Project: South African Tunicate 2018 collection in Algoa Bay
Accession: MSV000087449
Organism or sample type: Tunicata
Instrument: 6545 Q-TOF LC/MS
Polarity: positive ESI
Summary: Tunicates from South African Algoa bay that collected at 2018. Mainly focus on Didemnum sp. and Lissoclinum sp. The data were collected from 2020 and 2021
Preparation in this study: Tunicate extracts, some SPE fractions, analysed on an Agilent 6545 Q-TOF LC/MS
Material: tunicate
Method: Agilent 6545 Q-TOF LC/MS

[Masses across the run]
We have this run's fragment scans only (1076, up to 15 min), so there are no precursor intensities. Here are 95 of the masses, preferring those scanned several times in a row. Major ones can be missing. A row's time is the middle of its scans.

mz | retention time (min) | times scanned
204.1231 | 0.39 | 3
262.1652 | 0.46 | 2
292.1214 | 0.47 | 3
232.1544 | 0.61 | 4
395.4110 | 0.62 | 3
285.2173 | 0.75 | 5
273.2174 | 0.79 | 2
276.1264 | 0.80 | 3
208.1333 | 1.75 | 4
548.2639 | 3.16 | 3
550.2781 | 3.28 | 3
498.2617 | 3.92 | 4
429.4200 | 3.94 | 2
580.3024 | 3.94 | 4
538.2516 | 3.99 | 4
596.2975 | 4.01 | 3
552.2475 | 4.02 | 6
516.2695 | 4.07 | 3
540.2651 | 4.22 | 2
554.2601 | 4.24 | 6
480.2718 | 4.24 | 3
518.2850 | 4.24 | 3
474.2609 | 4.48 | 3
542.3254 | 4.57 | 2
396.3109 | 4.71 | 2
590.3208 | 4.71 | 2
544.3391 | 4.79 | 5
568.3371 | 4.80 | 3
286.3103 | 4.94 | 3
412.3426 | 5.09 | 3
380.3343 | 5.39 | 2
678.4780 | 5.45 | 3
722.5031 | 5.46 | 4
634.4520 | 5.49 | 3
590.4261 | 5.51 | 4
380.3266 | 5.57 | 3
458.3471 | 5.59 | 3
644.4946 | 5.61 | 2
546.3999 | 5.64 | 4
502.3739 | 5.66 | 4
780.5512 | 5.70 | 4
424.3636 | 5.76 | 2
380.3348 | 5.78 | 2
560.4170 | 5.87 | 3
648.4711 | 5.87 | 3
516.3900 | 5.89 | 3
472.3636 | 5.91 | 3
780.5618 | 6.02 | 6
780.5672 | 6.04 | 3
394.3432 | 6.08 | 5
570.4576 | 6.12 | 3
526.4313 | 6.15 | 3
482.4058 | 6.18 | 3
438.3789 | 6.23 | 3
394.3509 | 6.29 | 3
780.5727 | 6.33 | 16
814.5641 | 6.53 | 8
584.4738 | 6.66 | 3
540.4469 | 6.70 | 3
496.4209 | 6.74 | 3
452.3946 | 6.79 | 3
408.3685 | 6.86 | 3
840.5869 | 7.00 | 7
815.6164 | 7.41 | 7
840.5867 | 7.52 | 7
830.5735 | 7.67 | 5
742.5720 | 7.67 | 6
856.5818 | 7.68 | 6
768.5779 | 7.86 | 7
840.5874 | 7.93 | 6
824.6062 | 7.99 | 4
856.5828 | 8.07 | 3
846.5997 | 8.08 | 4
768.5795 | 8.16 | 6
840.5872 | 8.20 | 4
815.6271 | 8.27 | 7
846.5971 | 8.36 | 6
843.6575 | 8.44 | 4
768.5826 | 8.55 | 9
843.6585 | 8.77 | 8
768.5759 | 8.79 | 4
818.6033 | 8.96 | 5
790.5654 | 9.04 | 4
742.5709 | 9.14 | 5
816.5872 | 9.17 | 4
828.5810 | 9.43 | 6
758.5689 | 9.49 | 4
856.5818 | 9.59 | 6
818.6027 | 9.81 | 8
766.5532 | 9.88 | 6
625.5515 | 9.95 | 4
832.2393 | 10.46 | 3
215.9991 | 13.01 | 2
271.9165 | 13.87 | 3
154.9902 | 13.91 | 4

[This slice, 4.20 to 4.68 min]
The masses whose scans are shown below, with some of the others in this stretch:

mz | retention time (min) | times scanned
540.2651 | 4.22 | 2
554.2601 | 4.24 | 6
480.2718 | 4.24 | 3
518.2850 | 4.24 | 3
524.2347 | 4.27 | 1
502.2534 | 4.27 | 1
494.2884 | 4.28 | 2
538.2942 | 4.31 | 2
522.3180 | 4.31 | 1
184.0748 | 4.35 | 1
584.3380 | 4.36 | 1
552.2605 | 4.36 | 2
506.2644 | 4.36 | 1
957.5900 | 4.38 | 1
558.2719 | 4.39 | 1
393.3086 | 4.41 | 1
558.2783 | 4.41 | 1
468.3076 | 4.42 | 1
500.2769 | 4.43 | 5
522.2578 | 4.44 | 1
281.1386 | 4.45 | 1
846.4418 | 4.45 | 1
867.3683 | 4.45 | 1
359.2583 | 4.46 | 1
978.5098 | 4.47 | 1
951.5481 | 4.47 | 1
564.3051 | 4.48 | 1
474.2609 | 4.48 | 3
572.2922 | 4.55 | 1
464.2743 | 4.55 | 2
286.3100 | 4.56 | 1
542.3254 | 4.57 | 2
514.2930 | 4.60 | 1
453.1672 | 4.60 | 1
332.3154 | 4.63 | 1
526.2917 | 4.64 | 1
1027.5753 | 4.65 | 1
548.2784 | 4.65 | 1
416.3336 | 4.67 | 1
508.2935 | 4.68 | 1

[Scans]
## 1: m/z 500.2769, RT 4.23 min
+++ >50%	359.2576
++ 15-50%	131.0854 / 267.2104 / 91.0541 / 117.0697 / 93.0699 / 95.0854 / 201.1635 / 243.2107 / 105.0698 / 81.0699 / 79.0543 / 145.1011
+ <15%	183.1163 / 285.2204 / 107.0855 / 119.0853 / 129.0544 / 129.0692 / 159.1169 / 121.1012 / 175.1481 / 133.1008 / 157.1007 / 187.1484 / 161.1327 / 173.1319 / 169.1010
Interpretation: The ion is C25H43NO7P+. Estimated probability 1.00.
Peak formulas, by exact mass:
- 79.0543 C6H7+
- 81.0699 C6H9+
- 91.0541 C7H7+
- 93.0699 C7H9+
- 95.0854 C7H11+
- 105.0698 C8H9+
- 107.0855 C8H11+
- 117.0697 C9H9+
- 119.0853 C9H11+
- 121.1012 C9H13+
- 129.0544 C6H9O3+
- 129.0692 C10H9+
- 131.0854 C10H11+
- 133.1008 C10H13+
- 145.1011 C11H13+
- 157.1007 C12H13+
- 159.1169 C12H15+
- 161.1327 C12H17+
- 169.1010 C13H13+
- 173.1319 C13H17+
- 175.1481 C13H19+
- 183.1163 C14H15+
- 187.1484 C14H19+
- 201.1635 C15H21+
- 243.2107 C18H27+
- 267.2104 C20H27+
- 285.2204 C20H29O+
- 359.2576 C23H35O3+

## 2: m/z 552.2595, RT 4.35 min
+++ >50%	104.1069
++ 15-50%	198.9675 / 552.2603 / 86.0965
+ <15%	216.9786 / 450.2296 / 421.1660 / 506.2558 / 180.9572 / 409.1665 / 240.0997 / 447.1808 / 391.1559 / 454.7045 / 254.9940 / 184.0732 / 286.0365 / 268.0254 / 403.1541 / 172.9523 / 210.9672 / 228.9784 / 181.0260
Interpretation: Fragments with one fitting formula: 104.1069 C5H14NO+, 86.0965 C5H12N+. Ranked ion formulas (unconfirmed): C26H43NNaO8S+, score 0.21.

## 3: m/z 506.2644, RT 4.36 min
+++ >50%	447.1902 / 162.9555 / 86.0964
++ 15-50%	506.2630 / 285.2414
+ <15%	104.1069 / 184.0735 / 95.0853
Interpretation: Likely formula C22H46NO7P ([M+K]+, ion C22H46KNO7P+). Estimated probability 0.94.
Peak formulas, by exact mass:
- 86.0964 C5H12N+
- 104.1069 C5H14NO+
- 162.9555 C2H5KO4P+
- 285.2414 C17H33O3+
- 447.1902 C19H37KO7P+ (C3H9N lost)
- 506.2630 C22H46KNO7P+ (precursor)

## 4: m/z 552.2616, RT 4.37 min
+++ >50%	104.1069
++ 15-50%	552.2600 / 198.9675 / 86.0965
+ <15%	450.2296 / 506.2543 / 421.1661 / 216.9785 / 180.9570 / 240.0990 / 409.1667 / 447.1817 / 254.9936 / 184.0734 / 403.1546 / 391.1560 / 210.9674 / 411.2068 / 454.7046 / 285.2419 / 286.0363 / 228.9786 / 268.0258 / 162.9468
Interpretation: Losses from the precursor: CH2O2 to 506.2543. Fragments with one fitting formula: 104.1069 C5H14NO+, 86.0965 C5H12N+. Ranked ion formulas (unconfirmed): C26H43NNaO8S+, score 0.11.

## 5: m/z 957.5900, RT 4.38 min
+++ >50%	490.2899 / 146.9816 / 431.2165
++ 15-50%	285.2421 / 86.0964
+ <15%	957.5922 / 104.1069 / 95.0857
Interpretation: Appears at about the same time as scan 3, and the two masses fit one molecule, C22H46NO7P, as [M+K]+ there and [2M+Na]+ here. Probably LPC 14:0, C22H46NO7P, as [2M+Na]+. Another ion of the same compound would help confirm this. Estimated probability 0.85.
Peak formulas, by exact mass:
- 86.0964 C5H12N+
- 146.9816 C2H5NaO4P+
- 957.5922 C44H92N2NaO14P2+ (precursor)

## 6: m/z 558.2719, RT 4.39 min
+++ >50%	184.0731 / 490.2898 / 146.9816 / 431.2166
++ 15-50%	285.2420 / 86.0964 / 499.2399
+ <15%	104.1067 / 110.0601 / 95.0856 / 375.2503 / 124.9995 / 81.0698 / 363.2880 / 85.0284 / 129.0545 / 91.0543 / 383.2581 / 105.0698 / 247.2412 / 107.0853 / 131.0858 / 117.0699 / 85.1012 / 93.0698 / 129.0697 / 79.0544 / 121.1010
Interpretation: Fragments with one fitting formula: 110.0601 C6H8NO+, 105.0698 C8H9+, 104.1067 C5H14NO+, 95.0856 C7H11+, 91.0543 C7H7+, 86.0964 C5H12N+, 85.0284 C4H5O2+, 81.0698 C6H9+.

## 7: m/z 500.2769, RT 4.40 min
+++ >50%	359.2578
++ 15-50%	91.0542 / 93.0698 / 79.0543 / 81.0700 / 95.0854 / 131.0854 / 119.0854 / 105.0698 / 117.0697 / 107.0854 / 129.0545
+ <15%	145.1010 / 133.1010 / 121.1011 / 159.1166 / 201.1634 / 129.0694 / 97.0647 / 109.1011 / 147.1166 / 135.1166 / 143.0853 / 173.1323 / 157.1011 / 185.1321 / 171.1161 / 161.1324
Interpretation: lysophosphatidylethanolamine; LPE 20:5; C25H42NO7P; [M+H]+. The chain is known only by its carbons and double bonds.
Peak formulas, by exact mass:
- 79.0543 C6H7+
- 81.0700 C6H9+
- 91.0542 C7H7+
- 93.0698 C7H9+
- 95.0854 C7H11+
- 97.0647 C6H9O+
- 105.0698 C8H9+
- 107.0854 C8H11+
- 109.1011 C8H13+
- 117.0697 C9H9+
- 119.0854 C9H11+
- 121.1011 C9H13+
- 129.0545 C6H9O3+
- 129.0694 C10H9+
- 131.0854 C10H11+
- 133.1010 C10H13+
- 135.1166 C10H15+
- 143.0853 C11H11+
- 145.1010 C11H13+
- 147.1166 C11H15+
- 157.1011 C12H13+
- 159.1166 C12H15+
- 161.1324 C12H17+
- 171.1161 C13H15+
- 173.1323 C13H17+
- 185.1321 C14H17+
- 201.1634 C15H21+
- 359.2578 C23H35O3+

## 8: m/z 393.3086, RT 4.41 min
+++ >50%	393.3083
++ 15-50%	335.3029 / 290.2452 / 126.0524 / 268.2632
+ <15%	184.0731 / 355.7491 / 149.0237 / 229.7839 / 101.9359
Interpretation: [M+Na]+ of C21H42N2O3; probably Myristamidopropyl betaine, CCCCCCCCCCCCCC(=O)NCCC[N+](C)(C)CC(=O)[O-] or a near isomer. Estimated probability 0.74.
Peak formulas, by exact mass:
- 126.0524 C4H9NNaO2+
- 268.2632 C17H34NO+
- 290.2452 C17H33NNaO+
- 335.3029 C19H40N2NaO+ (C2H2O2 lost)
- 393.3083 C21H42N2NaO3+ (precursor)

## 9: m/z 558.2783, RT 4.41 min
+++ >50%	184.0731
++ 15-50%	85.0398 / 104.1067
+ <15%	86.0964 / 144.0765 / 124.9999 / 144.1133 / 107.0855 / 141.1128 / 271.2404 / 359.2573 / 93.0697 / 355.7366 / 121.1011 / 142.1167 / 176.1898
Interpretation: Fragments with one fitting formula: 144.0765 C5H10N3O2+, 141.1128 C6H13N4+, 107.0855 C8H11+, 104.1067 C5H14NO+, 86.0964 C5H12N+, 85.0398 C3H5N2O+.

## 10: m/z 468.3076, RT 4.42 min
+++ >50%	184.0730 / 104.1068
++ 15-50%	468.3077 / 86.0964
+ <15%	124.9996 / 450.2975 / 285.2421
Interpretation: Appears at about the same time as scan 5, and together they fit one molecule, C22H46NO7P, as [2M+Na]+ there and [M+H]+ here. Lipid: LPC 14:0 (C22H46NO7P, [M+H]+). The spectrum gives chain length, not branching or attachment site.
Peak formulas, by exact mass:
- 86.0964 C5H12N+
- 104.1068 C5H14NO+
- 124.9996 C2H6O4P+
- 450.2975 C22H45NO6P+ (H2O lost)
- 468.3077 C22H47NO7P+ (precursor)

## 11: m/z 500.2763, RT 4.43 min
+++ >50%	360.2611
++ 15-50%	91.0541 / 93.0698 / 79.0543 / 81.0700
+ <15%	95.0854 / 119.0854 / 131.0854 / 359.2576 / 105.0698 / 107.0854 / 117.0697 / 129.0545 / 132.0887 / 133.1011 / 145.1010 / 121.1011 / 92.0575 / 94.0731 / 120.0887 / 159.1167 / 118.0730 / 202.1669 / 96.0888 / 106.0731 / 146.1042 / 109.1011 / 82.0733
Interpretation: The ion is C25H43NO7P+. Estimated probability 0.98.
Peak formulas, by exact mass:
- 79.0543 C6H7+
- 81.0700 C6H9+
- 91.0541 C7H7+
- 93.0698 C7H9+
- 95.0854 C7H11+
- 105.0698 C8H9+
- 107.0854 C8H11+
- 109.1011 C8H13+
- 117.0697 C9H9+
- 119.0854 C9H11+
- 121.1011 C9H13+
- 129.0545 C6H9O3+
- 131.0854 C10H11+
- 133.1011 C10H13+
- 145.1010 C11H13+
- 159.1167 C12H15+
- 359.2576 C23H35O3+

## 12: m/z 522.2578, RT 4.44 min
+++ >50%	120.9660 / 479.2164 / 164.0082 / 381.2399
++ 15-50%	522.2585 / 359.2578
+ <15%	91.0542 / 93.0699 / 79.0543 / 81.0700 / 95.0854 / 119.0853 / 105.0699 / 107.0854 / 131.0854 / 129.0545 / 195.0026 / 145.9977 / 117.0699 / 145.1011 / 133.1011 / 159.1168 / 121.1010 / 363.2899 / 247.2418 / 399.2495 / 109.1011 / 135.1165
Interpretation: Elutes with scan 7, and the two masses fit one molecule, C25H42NO7P, as [M+H]+ there and [M+Na]+ here. That would make the ion C25H42NNaO7P+.
Peak formulas, by exact mass:
- 79.0543 C6H7+
- 81.0700 C6H9+
- 91.0542 C7H7+
- 93.0699 C7H9+
- 95.0854 C7H11+
- 105.0699 C8H9+
- 107.0854 C8H11+
- 117.0699 C9H9+
- 119.0853 C9H11+
- 121.1010 C9H13+
- 129.0545 C6H9O3+
- 131.0854 C10H11+
- 133.1011 C10H13+
- 145.1011 C11H13+
- 145.9977 C2H6NNaO3P+
- 159.1168 C12H15+
- 164.0082 C2H8NNaO4P+
- 195.0026 C3H9NaO6P+
- 359.2578 C23H35O3+
- 363.2899 C23H39O3+
- 479.2164 C23H37NaO7P+ (C2H5N lost)
- 522.2585 C25H42NNaO7P+ (precursor)

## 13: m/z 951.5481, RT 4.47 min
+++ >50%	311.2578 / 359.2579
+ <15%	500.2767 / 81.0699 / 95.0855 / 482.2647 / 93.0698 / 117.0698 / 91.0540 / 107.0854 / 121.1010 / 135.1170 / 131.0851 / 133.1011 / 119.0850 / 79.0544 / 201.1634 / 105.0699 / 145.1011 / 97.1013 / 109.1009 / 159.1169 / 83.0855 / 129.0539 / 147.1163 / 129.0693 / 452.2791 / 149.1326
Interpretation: A weak lead: LPE 18:3, C23H42NO7P, [2M+H]+. Another ion of the same compound would help confirm this. Estimated probability 0.67.
Peak formulas, by exact mass:
- 79.0544 C6H7+
- 81.0699 C6H9+
- 91.0540 C7H7+
- 93.0698 C7H9+
- 95.0855 C7H11+
- 107.0854 C8H11+
- 117.0698 C9H9+
- 119.0850 C9H11+
- 121.1010 C9H13+
- 131.0851 C10H11+
- 133.1011 C10H13+
- 135.1170 C10H15+
- 201.1634 C15H21+
- 311.2578 C19H35O3+

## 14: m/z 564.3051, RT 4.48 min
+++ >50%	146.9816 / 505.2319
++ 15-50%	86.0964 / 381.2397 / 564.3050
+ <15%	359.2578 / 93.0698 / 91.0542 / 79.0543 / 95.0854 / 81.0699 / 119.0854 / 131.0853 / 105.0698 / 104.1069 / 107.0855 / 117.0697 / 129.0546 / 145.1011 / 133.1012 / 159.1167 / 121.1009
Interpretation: Probably LPC 20:5, C28H48NO7P, as [M+Na]+. Estimated probability 0.81.
Peak formulas, by exact mass:
- 79.0543 C6H7+
- 81.0699 C6H9+
- 86.0964 C5H12N+
- 91.0542 C7H7+
- 93.0698 C7H9+
- 95.0854 C7H11+
- 104.1069 C5H14NO+
- 105.0698 C8H9+
- 107.0855 C8H11+
- 119.0854 C9H11+
- 131.0853 C10H11+
- 146.9816 C2H5NaO4P+
- 359.2578 C23H35O3+
- 505.2319 C25H39NaO7P+ (C3H9N lost)
- 564.3050 C28H48NNaO7P+ (precursor)

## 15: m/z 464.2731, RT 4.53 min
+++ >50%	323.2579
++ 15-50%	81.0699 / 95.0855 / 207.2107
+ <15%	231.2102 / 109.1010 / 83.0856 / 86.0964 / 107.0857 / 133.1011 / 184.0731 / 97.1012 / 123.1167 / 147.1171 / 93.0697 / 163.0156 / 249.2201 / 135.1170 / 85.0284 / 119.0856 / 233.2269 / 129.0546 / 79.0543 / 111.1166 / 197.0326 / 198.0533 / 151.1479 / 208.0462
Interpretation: Fragments with one fitting formula: 147.1171 C11H15+, 133.1011 C10H13+, 123.1167 C9H15+, 109.1010 C8H13+, 107.0857 C8H11+, 97.1012 C7H13+, 95.0855 C7H11+, 86.0964 C5H12N+, 83.0856 C6H11+, 81.0699 C6H9+.

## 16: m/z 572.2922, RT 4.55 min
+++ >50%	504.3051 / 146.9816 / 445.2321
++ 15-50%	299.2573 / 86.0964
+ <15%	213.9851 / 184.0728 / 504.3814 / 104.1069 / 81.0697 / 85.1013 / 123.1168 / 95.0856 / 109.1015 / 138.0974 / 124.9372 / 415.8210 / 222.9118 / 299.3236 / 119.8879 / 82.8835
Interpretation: Ion formula probably C25H42N5O10+. This spectrum alone may not be enough to confirm it. Estimated probability 0.60.
Peak formulas, by exact mass:
- 86.0964 C5H12N+
- 104.1069 C5H14NO+
- 299.2573 C18H35O3+
- 445.2321 C24H33N2O6+

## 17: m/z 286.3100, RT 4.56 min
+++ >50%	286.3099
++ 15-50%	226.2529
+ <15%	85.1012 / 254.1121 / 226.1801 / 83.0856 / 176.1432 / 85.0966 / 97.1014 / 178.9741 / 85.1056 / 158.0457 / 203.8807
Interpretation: Ion formula probably C18H40NO+. Estimated probability 0.83.
Peak formulas, by exact mass:
- 83.0856 C6H11+
- 85.1012 C6H13+
- 97.1014 C7H13+
- 226.2529 C15H32N+ (C3H8O lost)
- 286.3099 C18H40NO+ (precursor)

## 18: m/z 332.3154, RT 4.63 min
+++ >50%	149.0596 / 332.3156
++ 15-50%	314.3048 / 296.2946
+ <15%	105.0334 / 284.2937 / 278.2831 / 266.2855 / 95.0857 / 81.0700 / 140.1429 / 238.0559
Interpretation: Likely formula C19H41NO3 ([M+H]+, ion C19H42NO3+).

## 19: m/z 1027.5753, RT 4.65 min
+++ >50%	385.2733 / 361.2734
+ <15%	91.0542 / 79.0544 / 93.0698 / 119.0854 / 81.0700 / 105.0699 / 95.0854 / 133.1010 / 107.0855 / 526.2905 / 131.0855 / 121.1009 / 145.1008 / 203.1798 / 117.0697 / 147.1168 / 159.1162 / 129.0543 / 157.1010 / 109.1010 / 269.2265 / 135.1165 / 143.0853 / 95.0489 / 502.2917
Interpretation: A weak lead: LPE 21:5, C26H44NO7P, [2M+H]+. Another ion of the same compound would help confirm this. Estimated probability 0.68.
Peak formulas, by exact mass:
- 79.0544 C6H7+
- 81.0700 C6H9+
- 91.0542 C7H7+
- 93.0698 C7H9+
- 95.0854 C7H11+
- 105.0699 C8H9+
- 107.0855 C8H11+
- 117.0697 C9H9+
- 119.0854 C9H11+
- 121.1009 C9H13+
- 131.0855 C10H11+
- 133.1010 C10H13+
- 145.1008 C11H13+
- 203.1798 C15H23+
- 361.2734 C23H37O3+

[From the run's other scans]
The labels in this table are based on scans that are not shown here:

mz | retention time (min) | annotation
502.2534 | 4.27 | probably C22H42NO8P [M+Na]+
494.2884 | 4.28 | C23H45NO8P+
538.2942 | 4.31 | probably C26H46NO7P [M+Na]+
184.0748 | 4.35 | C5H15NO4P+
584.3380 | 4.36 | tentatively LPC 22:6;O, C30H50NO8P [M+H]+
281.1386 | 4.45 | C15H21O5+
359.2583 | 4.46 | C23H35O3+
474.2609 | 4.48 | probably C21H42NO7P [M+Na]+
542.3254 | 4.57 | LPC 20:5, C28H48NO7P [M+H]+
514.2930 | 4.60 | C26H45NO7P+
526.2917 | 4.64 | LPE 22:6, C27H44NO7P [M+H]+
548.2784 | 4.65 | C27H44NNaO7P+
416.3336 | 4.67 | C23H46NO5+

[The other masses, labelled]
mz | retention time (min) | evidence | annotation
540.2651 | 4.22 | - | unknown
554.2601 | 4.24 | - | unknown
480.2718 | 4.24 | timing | probably [M+H]+ of the molecule that gives 502.2534 (C22H42NO8P)
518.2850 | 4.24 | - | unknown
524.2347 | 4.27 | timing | probably [M+2Na-H]+ of the molecule that gives 502.2534 (C22H42NO8P)
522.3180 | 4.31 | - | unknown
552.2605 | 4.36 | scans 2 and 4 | unknown
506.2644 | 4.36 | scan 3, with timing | probably [M+K]+ of the molecule that gives 468.3076 (LPC 14:0)
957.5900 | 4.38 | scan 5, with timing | probably [2M+Na]+ of the molecule that gives 468.3076 (LPC 14:0)
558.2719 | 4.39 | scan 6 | unknown
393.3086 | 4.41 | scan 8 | likely Myristamidopropyl betaine or an isomer, C21H42N2O3 [M+Na]+, usually a lab contaminant
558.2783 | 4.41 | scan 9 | unknown
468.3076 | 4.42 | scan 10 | LPC 14:0, C22H46NO7P [M+H]+
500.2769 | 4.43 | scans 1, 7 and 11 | LPE 20:5, C25H42NO7P [M+H]+
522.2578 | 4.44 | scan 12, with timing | probably [M+Na]+ of the molecule that gives 500.2769 (LPE 20:5)
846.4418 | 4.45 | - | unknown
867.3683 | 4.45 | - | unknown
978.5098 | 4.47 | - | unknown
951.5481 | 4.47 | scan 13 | tentatively LPE 18:3, C23H42NO7P [2M+H]+
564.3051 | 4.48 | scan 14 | likely LPC 20:5, C28H48NO7P [M+Na]+
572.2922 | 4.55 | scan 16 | tentatively C25H42N5O10+
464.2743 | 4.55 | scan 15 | unknown
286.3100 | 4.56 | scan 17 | tentatively C18H40NO+
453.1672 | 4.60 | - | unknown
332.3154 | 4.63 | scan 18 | probably C19H41NO3 [M+H]+
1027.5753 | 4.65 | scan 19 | tentatively LPE 21:5, C26H44NO7P [2M+H]+
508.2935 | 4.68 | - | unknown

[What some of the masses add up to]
- At 4.27 min, 3 masses probably come from one molecule, C22H42NO8P: 502.2534 [M+Na]+, 480.2718 [M+H]+ and 524.2347 [M+2Na-H]+.
- At 4.42 min, 3 masses probably come from one molecule, LPC 14:0 (C22H46NO7P): 468.3076 [M+H]+, 506.2644 [M+K]+ and 957.5900 [2M+Na]+.
- At 4.43 min, 2 masses probably come from one molecule, LPE 20:5 (C25H42NO7P): 500.2769 [M+H]+ and 522.2578 [M+Na]+.